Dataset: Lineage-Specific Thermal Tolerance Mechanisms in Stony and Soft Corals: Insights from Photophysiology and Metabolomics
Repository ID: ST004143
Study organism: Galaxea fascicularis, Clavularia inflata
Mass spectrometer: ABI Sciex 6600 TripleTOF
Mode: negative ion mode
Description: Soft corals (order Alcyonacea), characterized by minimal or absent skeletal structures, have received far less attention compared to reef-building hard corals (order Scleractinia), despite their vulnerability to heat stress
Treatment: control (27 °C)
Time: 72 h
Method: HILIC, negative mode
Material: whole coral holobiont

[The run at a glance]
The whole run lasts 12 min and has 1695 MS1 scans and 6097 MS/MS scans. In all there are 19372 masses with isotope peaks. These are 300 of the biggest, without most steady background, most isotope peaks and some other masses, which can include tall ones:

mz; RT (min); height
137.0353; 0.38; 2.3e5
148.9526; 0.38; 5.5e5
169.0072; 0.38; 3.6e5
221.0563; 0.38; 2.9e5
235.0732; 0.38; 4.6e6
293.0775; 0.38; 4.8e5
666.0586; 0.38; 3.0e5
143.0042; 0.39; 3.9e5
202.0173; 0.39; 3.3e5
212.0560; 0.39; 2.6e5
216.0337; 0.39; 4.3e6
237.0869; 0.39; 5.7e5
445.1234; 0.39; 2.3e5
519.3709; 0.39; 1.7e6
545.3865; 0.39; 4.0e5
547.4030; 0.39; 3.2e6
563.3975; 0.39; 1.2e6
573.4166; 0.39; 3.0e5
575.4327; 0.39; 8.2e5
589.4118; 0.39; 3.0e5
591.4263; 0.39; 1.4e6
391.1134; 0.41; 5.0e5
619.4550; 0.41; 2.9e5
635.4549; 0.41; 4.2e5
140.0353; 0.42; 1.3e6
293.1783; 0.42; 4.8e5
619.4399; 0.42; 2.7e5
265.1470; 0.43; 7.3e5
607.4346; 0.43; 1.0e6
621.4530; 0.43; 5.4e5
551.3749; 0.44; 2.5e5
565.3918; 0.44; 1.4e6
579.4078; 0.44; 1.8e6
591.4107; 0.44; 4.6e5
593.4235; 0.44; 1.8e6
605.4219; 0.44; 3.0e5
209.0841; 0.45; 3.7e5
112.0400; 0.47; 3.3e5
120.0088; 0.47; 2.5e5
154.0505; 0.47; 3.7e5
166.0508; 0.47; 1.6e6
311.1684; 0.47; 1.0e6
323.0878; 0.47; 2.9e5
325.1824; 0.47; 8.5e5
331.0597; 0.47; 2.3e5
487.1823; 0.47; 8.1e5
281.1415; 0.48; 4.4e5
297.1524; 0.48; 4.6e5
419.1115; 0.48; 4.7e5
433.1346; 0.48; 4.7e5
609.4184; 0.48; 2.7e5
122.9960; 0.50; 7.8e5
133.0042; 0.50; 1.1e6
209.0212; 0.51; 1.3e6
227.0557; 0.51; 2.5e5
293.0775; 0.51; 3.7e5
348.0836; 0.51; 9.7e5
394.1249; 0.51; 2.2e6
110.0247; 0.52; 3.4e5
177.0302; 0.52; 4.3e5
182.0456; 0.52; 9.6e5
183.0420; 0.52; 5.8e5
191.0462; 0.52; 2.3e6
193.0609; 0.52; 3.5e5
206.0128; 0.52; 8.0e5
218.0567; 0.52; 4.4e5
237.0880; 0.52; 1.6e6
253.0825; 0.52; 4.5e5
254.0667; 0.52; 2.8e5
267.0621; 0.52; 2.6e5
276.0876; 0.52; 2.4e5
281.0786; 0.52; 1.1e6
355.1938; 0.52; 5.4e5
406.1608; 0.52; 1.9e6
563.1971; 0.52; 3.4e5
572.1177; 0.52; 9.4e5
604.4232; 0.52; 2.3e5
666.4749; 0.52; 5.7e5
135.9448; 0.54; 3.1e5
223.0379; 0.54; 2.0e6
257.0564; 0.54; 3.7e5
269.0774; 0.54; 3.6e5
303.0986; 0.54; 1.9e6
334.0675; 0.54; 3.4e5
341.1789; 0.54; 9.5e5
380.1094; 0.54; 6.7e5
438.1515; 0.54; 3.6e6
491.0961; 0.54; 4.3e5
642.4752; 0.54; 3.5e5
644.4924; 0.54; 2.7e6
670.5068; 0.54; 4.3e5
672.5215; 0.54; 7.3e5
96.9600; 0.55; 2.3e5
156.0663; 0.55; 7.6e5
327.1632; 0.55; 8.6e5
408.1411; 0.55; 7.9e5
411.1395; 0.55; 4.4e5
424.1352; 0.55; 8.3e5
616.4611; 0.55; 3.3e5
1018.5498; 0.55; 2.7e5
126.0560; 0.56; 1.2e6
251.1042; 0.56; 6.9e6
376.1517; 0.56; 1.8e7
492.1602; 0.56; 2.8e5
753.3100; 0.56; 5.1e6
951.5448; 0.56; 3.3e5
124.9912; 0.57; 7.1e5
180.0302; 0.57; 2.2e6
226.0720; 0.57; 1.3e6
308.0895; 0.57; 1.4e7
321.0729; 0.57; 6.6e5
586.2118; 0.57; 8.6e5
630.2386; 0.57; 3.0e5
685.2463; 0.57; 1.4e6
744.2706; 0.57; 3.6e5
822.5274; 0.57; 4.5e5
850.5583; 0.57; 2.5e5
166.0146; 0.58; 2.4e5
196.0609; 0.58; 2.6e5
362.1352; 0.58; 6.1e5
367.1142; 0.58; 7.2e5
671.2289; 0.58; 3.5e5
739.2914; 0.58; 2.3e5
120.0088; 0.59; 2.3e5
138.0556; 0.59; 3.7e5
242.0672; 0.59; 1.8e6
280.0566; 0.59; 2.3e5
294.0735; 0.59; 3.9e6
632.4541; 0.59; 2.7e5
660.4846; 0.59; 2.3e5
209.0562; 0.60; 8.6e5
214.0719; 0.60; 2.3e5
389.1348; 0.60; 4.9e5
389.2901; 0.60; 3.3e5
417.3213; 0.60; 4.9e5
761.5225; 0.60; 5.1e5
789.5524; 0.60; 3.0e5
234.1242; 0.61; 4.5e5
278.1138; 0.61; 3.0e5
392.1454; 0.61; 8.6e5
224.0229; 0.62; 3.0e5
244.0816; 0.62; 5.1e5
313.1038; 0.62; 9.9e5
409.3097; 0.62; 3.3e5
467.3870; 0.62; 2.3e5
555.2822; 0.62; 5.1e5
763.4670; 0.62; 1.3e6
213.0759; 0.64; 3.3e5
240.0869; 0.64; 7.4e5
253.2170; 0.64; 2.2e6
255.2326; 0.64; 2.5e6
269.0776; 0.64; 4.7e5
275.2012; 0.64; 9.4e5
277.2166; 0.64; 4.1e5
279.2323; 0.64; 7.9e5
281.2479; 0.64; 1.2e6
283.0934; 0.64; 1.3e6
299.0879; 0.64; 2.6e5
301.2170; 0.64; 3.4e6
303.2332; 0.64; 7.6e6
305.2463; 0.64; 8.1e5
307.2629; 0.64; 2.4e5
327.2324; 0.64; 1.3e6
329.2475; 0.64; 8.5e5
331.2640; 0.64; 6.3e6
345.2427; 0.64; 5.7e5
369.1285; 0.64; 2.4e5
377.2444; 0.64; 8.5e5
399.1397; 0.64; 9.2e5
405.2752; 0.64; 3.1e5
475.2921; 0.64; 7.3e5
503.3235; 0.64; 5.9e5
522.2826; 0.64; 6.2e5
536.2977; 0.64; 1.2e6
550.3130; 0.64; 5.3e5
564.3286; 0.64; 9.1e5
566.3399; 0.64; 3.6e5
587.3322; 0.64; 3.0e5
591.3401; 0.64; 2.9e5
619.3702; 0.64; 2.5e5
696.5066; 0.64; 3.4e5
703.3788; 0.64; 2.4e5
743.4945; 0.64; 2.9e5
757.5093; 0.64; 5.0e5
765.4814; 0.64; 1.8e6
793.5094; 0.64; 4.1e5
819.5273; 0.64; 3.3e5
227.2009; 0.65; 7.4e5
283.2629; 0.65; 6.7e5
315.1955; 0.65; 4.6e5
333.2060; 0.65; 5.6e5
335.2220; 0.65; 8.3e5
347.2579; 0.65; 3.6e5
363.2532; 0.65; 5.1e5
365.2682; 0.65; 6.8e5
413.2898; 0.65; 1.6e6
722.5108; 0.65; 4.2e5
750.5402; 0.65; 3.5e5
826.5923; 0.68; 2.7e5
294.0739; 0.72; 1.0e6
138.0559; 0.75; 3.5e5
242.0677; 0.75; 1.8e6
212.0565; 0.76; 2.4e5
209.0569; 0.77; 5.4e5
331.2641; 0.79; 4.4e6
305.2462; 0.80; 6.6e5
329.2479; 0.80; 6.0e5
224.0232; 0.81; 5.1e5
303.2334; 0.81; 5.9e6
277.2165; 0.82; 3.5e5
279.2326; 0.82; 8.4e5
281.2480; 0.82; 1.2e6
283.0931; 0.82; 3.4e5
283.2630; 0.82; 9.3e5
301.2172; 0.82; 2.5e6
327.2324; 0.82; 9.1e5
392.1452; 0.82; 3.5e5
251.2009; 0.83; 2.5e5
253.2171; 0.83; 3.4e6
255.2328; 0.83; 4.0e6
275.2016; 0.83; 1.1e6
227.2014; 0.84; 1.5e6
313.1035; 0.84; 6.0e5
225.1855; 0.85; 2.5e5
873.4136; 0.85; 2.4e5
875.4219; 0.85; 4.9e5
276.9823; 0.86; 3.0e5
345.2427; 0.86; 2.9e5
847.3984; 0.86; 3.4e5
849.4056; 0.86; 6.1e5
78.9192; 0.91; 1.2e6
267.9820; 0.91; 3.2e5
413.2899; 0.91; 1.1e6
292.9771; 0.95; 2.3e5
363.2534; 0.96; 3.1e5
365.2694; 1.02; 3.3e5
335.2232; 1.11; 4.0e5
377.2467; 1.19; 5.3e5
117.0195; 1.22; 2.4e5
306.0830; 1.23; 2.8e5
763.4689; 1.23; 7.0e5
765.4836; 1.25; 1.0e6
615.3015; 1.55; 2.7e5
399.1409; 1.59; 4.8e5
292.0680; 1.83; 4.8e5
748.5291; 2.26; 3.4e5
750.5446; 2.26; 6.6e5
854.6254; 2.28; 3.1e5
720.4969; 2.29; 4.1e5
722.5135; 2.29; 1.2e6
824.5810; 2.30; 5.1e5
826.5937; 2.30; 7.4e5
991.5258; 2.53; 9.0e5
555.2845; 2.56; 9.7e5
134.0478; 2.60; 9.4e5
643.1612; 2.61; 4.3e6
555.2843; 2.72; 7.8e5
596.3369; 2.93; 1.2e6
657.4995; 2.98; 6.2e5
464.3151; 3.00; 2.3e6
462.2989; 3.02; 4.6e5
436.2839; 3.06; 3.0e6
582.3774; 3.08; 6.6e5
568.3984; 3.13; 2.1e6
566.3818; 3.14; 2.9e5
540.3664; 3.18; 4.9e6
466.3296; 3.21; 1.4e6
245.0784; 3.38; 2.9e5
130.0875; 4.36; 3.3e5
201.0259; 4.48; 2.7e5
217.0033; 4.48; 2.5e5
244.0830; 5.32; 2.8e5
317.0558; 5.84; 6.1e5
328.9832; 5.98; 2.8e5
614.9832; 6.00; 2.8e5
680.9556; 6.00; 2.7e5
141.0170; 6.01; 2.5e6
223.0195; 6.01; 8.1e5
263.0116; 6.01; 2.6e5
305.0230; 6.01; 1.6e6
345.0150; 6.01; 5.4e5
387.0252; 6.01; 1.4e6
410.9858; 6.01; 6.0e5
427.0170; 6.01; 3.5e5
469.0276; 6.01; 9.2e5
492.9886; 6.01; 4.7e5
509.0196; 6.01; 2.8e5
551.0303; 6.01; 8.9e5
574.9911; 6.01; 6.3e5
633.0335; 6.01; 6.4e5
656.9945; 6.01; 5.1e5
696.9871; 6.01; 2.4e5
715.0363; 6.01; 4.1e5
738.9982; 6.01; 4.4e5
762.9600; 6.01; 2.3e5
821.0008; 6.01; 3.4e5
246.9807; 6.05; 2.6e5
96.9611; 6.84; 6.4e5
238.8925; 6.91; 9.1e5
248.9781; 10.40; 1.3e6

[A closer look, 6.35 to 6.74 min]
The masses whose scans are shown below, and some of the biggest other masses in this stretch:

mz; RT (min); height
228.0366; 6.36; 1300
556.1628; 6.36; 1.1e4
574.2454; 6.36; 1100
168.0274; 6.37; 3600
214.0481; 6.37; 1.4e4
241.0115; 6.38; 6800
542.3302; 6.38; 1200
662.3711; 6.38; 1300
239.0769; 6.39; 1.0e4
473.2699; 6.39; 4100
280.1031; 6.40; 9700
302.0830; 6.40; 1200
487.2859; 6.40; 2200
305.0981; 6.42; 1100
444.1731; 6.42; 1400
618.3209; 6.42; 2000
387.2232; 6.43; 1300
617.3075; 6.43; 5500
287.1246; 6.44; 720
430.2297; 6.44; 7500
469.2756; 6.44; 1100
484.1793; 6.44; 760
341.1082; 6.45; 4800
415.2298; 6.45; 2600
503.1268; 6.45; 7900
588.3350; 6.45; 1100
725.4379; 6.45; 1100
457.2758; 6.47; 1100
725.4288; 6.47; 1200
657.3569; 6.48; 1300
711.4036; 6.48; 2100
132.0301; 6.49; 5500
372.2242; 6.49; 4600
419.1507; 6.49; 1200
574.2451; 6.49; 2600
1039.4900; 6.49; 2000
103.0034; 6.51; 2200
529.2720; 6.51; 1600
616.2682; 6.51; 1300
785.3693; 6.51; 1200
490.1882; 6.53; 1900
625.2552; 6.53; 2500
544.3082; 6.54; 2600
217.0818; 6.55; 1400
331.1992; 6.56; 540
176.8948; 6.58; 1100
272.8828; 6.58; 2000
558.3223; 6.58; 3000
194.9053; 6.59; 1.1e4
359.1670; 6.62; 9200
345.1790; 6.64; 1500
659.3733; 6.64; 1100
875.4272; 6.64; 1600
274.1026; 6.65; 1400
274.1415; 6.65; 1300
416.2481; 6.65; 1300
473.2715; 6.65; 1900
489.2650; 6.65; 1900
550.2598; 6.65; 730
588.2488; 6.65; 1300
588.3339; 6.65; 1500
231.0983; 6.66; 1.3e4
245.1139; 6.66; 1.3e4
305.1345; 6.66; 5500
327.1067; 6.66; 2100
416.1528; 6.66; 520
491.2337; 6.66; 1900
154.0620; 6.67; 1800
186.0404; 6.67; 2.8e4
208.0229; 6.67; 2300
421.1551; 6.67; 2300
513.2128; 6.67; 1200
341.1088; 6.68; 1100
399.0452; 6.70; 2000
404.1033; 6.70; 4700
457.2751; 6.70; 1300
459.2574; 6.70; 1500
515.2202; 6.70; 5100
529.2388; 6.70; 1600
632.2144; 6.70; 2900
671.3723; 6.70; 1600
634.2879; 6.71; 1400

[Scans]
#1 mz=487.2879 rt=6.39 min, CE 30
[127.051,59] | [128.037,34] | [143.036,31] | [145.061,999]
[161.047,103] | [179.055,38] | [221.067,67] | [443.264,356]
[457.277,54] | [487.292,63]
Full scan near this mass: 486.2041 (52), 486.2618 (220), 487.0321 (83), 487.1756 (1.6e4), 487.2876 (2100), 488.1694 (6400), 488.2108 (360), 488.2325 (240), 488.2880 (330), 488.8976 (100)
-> Unassigned. The spectrum may be mixed.

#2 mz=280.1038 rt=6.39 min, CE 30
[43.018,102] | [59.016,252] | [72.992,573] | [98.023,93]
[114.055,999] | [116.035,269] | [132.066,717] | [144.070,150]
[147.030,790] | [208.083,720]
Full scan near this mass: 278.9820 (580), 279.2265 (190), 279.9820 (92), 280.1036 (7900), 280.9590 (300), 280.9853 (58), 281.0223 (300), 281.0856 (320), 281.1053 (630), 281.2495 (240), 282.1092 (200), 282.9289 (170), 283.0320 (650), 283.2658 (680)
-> Assigned ions: 208.083 C7H14NO6-, 147.030 C5H7O5-, 132.066 C5H10NO3-, 114.055 C5H8NO2-. The ion is C10H18NO8-.

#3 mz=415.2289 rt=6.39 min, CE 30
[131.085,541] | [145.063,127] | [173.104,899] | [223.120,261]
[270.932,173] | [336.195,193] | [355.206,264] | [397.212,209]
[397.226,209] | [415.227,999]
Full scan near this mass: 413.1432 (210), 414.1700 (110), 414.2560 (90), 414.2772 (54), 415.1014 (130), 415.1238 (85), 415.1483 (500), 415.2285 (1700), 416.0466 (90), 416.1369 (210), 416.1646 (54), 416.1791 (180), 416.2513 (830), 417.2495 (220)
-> The ion is C17H31N6O6-. A better scan would help confirm this.

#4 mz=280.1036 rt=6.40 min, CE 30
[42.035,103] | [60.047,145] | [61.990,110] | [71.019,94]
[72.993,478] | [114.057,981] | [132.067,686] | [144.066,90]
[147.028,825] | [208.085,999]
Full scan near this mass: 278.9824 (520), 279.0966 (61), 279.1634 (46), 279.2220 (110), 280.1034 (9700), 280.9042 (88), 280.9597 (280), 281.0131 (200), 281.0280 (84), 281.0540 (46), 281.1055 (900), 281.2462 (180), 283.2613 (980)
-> The ion is C10H18NO8-.

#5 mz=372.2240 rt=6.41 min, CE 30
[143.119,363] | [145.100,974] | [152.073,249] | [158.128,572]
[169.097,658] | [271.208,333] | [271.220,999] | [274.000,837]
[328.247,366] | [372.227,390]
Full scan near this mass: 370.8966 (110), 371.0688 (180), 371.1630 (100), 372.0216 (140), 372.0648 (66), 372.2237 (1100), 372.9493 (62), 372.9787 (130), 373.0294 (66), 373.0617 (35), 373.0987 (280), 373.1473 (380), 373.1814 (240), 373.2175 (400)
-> The ion is C16H30N5O5-. Likely class: Polypeptides. A better scan would help confirm this.

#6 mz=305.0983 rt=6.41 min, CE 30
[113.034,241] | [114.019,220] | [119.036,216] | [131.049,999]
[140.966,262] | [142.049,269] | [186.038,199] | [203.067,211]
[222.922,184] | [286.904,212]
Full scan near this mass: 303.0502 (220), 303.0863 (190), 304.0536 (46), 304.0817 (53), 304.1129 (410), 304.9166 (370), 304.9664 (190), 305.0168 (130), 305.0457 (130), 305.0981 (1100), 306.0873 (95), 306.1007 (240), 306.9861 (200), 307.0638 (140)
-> Tentative formulas, best first: C11H17N2O8- 0.37. By mass alone: 114.019 C4H4NO3-.

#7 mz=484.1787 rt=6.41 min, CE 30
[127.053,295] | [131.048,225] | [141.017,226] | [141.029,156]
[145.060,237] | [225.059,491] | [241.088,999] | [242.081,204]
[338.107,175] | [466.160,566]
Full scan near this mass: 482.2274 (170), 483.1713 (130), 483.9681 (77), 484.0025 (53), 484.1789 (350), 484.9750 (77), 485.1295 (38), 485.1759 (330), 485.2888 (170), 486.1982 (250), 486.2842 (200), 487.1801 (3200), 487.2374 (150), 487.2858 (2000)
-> By mass alone: 145.060 C5H9N2O3-.

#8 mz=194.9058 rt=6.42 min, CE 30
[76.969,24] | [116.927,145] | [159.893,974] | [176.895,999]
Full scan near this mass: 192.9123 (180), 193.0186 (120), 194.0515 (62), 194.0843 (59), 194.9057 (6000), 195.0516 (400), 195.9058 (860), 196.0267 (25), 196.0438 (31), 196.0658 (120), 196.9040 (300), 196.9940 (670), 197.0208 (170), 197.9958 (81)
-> Likely inorganic or metal-containing ion.

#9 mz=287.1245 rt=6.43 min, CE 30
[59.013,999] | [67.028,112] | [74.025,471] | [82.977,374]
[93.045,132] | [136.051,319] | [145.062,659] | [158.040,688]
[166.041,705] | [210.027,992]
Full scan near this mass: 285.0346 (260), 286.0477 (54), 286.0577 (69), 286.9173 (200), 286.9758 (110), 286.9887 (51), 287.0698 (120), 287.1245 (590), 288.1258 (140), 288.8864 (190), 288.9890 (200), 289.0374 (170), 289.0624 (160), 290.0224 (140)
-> Tentative composition C12H19N2O6-. Another ion of the same compound would help confirm this. Some main peaks are unassigned, so the spectrum may be mixed.

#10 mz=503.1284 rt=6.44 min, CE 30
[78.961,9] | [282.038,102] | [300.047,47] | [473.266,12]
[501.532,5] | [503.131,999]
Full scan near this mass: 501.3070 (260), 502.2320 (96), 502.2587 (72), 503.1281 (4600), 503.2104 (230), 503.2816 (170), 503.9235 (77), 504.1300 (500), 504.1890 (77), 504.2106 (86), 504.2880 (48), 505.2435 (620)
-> Fragment formulas: 300.047 C8H15NO9P-, 282.038 C8H13NO8P-, 78.961 O3P-. Tentative composition C16H28N2O14P-. Likely class: Organooxygen compounds.
Possible structures for C16H29N2O14P [M-H]- (probability):
- alpha-ManpAc-(1-P-6)-ManpAc, CC(=O)NC1C(O)OC(COP(=O)(O)OC2OC(CO)C(O)C(O)C2NC(C)=O)C(O)C1O (8%)
- diacetylchitobiose-6'-phosphate, CC(=O)NC1C(O)OC(CO)C(OC2OC(COP(=O)(O)O)C(O)C(O)C2NC(C)=O)C1O (7%)
- CC(=O)NC1C(O)OC(COC2OC(CO)C(OP(=O)(O)O)C(O)C2NC(C)=O)C(O)C1O (7%)
- none of these (78%)

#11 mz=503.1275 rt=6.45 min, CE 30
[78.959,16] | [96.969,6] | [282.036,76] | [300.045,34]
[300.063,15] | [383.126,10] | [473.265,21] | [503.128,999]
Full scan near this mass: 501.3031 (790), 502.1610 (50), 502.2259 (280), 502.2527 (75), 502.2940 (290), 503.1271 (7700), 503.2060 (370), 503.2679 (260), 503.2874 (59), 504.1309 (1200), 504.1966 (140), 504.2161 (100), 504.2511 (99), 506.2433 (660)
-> C16H28N2O14P-; most likely C16H29N2O14P as [M-H]-. No structure assigned. Likely class: Organooxygen compounds.
Possible structures for C16H29N2O14P [M-H]- (probability):
- CC(=O)NC1C(OP(=O)(O)OC2OC(CO)C(O)C(O)C2NC(C)=O)OC(CO)C(O)C1O (10%)
- alpha-ManpAc-(1-P-6)-ManpAc, CC(=O)NC1C(O)OC(COP(=O)(O)OC2OC(CO)C(O)C(O)C2NC(C)=O)C(O)C1O (7%)
- diacetylchitobiose-6'-phosphate, CC(=O)NC1C(O)OC(CO)C(OC2OC(COP(=O)(O)O)C(O)C(O)C2NC(C)=O)C1O (6%)
- none of these (77%)

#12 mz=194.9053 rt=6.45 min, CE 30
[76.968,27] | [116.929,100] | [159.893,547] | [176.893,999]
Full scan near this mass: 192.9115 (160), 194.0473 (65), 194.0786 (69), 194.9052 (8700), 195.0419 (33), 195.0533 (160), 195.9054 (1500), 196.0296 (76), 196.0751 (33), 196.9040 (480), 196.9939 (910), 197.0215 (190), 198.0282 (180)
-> Likely inorganic or metal-containing ion.

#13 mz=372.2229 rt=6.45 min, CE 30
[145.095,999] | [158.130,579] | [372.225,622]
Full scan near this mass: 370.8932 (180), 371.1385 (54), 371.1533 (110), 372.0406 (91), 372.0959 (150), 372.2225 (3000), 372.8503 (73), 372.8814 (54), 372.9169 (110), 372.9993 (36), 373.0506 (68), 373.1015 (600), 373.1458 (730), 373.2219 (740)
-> C16H30N5O5-; most likely C16H31N5O5 as [M-H]-. No structure assigned. Likely class: Polypeptides. A better scan would help confirm this.
Possible structures for C16H31N5O5 [M-H]- (probability):
- CC(NC(=O)C(N)C(C)C)C(=O)NCC(=O)NC(CCCCN)C(=O)O (in silico) (14%)
- none of these (86%)

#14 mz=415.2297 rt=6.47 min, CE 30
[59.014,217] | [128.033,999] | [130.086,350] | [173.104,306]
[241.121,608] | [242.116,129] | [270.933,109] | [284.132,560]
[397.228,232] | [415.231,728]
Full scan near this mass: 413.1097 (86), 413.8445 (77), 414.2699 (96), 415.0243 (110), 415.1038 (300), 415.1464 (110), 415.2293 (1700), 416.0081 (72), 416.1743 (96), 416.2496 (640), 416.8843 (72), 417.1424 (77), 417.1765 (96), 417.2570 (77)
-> Peaks explained: 173.104 C6H13N4O2-, 130.086 C6H12NO2-, 59.014 C2H3O2-. The ion is C17H31N6O6-. Likely class: Polypeptides.

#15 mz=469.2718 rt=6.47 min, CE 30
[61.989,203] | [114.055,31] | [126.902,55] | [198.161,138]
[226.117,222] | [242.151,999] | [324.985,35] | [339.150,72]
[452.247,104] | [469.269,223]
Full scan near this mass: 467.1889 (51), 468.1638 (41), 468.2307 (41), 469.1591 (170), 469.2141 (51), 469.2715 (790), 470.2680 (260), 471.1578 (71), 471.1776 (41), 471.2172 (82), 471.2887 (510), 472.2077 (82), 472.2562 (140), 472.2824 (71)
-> Tentative formulas, best first: C20H41N2O10- 0.27. Losses from the precursor: NH3 to 452.247.

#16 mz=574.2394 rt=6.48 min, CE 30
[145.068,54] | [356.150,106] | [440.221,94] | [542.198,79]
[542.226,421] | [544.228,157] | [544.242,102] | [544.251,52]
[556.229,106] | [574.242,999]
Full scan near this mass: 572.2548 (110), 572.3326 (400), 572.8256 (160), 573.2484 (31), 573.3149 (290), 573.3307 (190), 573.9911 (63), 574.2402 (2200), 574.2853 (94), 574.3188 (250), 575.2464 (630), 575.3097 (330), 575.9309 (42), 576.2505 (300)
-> Losses from the precursor: H2O to 556.229, CH2O to 544.228.

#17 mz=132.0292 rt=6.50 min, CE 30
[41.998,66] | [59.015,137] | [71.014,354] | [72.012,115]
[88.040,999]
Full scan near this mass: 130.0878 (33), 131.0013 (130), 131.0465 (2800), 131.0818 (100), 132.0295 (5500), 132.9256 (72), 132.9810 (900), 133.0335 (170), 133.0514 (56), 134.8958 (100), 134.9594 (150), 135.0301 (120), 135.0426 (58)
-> The ion is C4H6NO4-. Likely class: Carboxylic acids and derivatives.

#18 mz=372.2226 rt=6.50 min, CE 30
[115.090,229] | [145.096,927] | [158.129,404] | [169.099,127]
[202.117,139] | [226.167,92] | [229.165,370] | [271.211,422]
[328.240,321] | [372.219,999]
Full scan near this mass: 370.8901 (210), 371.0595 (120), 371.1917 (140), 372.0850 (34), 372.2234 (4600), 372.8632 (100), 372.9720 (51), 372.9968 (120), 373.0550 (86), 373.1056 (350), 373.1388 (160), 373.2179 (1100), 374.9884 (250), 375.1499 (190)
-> By mass alone: 145.096 C6H13N2O2-.

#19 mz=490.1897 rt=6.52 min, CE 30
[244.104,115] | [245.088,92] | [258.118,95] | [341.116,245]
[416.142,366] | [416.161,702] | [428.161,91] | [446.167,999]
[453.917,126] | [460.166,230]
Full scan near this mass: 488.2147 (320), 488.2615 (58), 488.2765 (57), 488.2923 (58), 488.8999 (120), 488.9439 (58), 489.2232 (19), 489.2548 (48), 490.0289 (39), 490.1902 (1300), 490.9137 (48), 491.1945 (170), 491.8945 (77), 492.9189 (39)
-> No confident match or formula.

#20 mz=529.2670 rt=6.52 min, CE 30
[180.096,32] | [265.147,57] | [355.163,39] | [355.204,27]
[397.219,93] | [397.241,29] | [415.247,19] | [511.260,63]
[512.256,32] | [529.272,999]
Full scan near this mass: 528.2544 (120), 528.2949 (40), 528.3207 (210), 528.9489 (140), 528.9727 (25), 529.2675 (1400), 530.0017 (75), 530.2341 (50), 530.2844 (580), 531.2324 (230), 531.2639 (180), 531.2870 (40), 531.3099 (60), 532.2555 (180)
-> Tentative formulas, best first: C32H37N2O5- 0.40; C27H37N4O7- 0.11. Losses from the precursor: H2O to 511.260.

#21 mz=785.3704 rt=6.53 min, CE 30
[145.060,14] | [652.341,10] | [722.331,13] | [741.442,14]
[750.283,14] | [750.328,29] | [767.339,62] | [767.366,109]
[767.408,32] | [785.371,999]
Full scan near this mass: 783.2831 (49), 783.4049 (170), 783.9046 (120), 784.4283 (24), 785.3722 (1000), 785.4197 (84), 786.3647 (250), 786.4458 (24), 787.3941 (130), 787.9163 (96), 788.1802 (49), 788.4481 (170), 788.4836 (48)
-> Losses from the precursor: H2O to 767.366, H2O + NH3 to 750.328. By mass alone: 145.060 C5H9N2O3-.

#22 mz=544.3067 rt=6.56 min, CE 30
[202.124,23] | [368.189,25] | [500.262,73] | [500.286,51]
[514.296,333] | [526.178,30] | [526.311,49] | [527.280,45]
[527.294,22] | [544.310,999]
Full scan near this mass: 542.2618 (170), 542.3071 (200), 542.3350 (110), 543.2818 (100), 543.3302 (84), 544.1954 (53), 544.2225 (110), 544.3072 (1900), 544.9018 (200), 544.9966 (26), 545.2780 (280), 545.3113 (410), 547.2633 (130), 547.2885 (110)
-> Ion C23H42N7O8-; neutral C23H43N7O8, RDBE 6; structure open.

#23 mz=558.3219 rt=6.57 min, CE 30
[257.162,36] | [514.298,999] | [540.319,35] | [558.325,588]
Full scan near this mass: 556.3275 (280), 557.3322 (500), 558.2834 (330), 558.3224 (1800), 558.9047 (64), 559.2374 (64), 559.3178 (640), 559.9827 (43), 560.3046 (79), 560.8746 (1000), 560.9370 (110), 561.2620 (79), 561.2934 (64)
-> Tentative composition C24H44N7O8-.

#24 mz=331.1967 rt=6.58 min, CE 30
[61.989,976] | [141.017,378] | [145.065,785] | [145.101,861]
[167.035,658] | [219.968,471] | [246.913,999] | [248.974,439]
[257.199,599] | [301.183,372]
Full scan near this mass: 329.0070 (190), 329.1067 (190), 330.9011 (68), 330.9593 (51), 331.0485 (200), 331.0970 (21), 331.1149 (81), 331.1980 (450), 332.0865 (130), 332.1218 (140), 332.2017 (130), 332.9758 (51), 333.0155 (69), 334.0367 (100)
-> Losses from the precursor: C2H2O3 to 257.199.

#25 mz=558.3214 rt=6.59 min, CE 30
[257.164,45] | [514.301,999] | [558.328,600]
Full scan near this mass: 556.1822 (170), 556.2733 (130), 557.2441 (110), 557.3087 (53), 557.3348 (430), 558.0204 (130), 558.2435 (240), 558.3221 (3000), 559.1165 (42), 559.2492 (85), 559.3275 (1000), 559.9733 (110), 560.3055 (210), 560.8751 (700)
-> Tentative composition C24H44N7O8-.

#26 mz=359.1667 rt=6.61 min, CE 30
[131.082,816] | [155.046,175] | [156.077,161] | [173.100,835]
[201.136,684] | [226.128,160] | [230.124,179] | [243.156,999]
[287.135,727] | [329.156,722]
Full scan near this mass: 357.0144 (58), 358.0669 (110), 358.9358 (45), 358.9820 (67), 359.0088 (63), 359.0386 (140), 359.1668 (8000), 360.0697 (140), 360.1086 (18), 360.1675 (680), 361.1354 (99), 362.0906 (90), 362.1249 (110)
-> Assigned ions: 243.156 C9H19N6O2-, 131.082 C5H11N2O2-. C13H23N6O6-; most likely C13H24N6O6 as [M-H]-. No structure assigned. Likely class: Polypeptides.

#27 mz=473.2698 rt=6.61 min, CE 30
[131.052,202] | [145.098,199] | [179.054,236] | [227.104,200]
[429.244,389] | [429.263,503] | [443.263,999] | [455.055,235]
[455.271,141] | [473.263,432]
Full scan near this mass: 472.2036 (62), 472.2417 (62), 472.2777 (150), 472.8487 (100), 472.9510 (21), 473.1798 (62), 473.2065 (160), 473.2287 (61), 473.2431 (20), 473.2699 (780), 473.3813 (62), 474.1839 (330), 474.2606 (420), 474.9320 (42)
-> Losses from the precursor: CH2O to 443.263.

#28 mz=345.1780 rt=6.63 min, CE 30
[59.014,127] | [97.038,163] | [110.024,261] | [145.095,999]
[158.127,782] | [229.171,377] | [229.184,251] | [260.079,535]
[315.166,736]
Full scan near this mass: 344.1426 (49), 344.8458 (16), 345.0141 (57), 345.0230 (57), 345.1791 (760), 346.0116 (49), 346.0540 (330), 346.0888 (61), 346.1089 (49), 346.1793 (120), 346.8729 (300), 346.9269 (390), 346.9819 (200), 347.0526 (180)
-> The ion is C14H25N4O6-. A better scan would help confirm this.

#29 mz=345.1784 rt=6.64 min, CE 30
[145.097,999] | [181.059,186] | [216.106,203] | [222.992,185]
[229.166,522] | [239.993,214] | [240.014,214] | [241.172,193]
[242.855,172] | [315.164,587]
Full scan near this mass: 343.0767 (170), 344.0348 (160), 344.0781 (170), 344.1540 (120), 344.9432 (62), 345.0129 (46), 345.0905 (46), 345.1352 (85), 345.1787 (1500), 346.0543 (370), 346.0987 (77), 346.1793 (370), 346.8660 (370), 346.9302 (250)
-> C14H25N4O6-; most likely C14H26N4O6 as [M-H]-. No structure assigned. Likely class: Polypeptides. A better scan would help confirm this.
Possible structures for C14H26N4O6 [M-H]- (probability):
- CC(=O)NC(C)C(=O)NC(CO)C(=O)NC(CCCCN)C(=O)O (in silico) (13%)
- none of these (87%)

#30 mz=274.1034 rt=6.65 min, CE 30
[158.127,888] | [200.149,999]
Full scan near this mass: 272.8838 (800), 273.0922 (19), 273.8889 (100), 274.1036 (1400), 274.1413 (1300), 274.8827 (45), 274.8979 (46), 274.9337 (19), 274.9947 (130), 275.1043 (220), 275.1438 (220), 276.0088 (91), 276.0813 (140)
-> The ion is C10H16N3O6-. A better scan would help confirm this. Some main peaks are unassigned, so the spectrum may be mixed.

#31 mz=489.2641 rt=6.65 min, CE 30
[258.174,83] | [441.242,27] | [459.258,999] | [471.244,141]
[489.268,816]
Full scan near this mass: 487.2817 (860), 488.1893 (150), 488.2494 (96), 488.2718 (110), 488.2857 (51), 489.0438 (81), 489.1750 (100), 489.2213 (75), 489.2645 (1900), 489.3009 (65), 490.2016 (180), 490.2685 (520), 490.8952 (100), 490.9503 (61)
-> Fragment formulas: 459.258 C19H35N6O7-, 258.174 C14H20N5-. Tentative composition C20H37N6O8-.

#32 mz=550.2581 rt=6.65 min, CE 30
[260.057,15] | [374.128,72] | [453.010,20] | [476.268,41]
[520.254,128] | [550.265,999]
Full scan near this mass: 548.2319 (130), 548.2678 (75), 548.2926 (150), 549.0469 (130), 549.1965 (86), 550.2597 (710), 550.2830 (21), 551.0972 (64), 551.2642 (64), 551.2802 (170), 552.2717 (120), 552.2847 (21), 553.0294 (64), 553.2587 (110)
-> Tentative formulas, best first: C35H36NO5- 0.13.

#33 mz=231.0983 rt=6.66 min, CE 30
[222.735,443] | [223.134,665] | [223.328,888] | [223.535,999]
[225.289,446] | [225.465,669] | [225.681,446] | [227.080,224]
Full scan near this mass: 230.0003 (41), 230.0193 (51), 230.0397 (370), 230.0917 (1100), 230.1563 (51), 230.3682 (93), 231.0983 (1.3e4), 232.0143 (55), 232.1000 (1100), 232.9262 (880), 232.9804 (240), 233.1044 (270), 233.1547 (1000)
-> Tentative composition C9H15N2O5-. A better scan would help confirm this. Some main peaks are unassigned, so the spectrum may be mixed.

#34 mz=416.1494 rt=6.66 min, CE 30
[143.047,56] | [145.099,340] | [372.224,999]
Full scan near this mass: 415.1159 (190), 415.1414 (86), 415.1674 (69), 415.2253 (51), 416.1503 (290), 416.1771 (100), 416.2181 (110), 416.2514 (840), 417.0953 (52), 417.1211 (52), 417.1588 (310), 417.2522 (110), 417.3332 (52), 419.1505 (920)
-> Tentative composition C15H27O13-. The selected precursor is its M+1 isotope peak. The spectrum may be mixed.

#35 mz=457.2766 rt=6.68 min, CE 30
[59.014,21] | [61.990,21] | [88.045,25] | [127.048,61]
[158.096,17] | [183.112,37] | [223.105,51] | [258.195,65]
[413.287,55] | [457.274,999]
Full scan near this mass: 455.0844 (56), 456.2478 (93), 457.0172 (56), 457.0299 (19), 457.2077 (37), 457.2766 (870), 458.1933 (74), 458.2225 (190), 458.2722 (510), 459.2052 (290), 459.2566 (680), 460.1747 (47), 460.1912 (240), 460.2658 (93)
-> Losses from the precursor: CO2 to 413.287. By mass alone: 59.014 C2H3O2-.

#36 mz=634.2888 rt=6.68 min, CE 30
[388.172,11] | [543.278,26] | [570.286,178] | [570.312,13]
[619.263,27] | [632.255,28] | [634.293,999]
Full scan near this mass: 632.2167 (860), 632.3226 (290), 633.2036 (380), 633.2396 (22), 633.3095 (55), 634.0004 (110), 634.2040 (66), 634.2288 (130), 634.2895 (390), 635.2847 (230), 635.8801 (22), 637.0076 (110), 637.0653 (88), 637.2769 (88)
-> Tentative formulas, best first: C32H44NO12- 0.09.

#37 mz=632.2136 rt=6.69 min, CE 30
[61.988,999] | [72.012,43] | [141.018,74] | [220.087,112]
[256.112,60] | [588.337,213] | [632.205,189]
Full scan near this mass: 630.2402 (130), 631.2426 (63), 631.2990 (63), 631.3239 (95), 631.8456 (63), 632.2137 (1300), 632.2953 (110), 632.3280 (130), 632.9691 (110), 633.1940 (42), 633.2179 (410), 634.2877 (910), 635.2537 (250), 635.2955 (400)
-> Tentative formulas, best first: C34H34NO11- 0.42.

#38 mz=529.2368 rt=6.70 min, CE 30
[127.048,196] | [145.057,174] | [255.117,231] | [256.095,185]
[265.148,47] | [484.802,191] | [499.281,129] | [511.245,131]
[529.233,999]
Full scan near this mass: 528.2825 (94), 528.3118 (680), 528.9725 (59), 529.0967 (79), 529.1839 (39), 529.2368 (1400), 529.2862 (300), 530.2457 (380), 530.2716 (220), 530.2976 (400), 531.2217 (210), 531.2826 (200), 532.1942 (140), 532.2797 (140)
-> Tentative composition C20H33N8O9-. A better scan would help confirm this.

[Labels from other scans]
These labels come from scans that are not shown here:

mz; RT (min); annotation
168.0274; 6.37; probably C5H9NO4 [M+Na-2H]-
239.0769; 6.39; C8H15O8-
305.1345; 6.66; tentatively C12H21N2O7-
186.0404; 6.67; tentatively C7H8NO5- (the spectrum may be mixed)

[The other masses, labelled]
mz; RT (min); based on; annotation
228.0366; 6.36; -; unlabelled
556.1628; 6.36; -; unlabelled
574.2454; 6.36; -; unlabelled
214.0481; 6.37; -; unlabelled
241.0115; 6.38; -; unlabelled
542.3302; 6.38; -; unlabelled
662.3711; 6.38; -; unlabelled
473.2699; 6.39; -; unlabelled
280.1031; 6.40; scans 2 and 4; C10H18NO8-
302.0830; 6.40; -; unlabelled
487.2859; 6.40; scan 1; unlabelled
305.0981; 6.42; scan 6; unlabelled
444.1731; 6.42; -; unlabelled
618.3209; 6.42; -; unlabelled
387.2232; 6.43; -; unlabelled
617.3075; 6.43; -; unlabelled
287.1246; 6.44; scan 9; tentatively C12H19N2O6- (the spectrum may be mixed)
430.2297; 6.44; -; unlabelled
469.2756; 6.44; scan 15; unlabelled
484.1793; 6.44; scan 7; unlabelled
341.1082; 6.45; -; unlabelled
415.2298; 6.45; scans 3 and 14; probably C17H31N6O6-
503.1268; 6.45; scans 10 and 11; probably C16H29N2O14P [M-H]-
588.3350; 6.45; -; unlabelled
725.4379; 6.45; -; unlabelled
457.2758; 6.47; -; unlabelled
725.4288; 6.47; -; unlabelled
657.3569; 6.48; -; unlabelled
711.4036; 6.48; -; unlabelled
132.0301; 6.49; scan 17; C4H6NO4-
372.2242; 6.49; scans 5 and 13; probably C16H31N5O5 [M-H]-
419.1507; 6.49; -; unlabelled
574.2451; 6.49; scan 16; unlabelled
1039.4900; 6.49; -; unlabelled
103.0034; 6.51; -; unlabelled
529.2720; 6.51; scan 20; unlabelled
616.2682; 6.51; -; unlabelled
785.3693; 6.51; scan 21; unlabelled
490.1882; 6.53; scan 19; unlabelled
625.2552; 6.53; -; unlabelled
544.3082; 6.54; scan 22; C23H42N7O8-
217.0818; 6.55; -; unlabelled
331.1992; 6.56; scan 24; unlabelled
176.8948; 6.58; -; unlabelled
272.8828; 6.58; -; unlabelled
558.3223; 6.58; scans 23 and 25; tentatively C24H44N7O8-
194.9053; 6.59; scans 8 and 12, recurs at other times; probably an inorganic or metal-containing ion (perhaps background, or a peak's tail)
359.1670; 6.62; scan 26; probably C13H24N6O6 [M-H]-
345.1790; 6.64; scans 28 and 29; probably C14H26N4O6 [M-H]-
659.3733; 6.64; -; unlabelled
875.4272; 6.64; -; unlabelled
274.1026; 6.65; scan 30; probably C10H16N3O6- (the spectrum may be mixed)
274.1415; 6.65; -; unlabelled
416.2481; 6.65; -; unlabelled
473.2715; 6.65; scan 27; unlabelled
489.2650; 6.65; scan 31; tentatively C20H37N6O8-
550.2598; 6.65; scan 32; unlabelled
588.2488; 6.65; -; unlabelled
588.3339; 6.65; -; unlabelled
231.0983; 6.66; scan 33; tentatively C9H15N2O5- (the spectrum may be mixed)
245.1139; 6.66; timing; probably [M-H]- of the molecule that gives 305.1345 (tentatively C10H18N2O5)
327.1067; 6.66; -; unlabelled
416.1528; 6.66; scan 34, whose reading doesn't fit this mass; unlabelled
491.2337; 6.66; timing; probably [2M-H]- of the molecule that gives 305.1345 (tentatively C10H18N2O5)
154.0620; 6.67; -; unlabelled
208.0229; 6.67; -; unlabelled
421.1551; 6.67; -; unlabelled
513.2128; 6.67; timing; probably [2M+Na-2H]- of the molecule that gives 305.1345 (tentatively C10H18N2O5)
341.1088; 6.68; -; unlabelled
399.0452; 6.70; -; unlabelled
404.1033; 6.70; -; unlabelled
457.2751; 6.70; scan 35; unlabelled
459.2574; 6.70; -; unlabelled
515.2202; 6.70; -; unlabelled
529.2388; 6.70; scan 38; tentatively C20H33N8O9-
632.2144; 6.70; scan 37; unlabelled
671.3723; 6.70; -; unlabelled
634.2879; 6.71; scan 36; unlabelled

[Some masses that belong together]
- At 6.66 min, 4 masses probably come from one molecule, C10H18N2O5: 305.1345 [M+CH3COO]-, 245.1139 [M-H]-, 491.2337 [2M-H]- and 513.2128 [2M+Na-2H]-.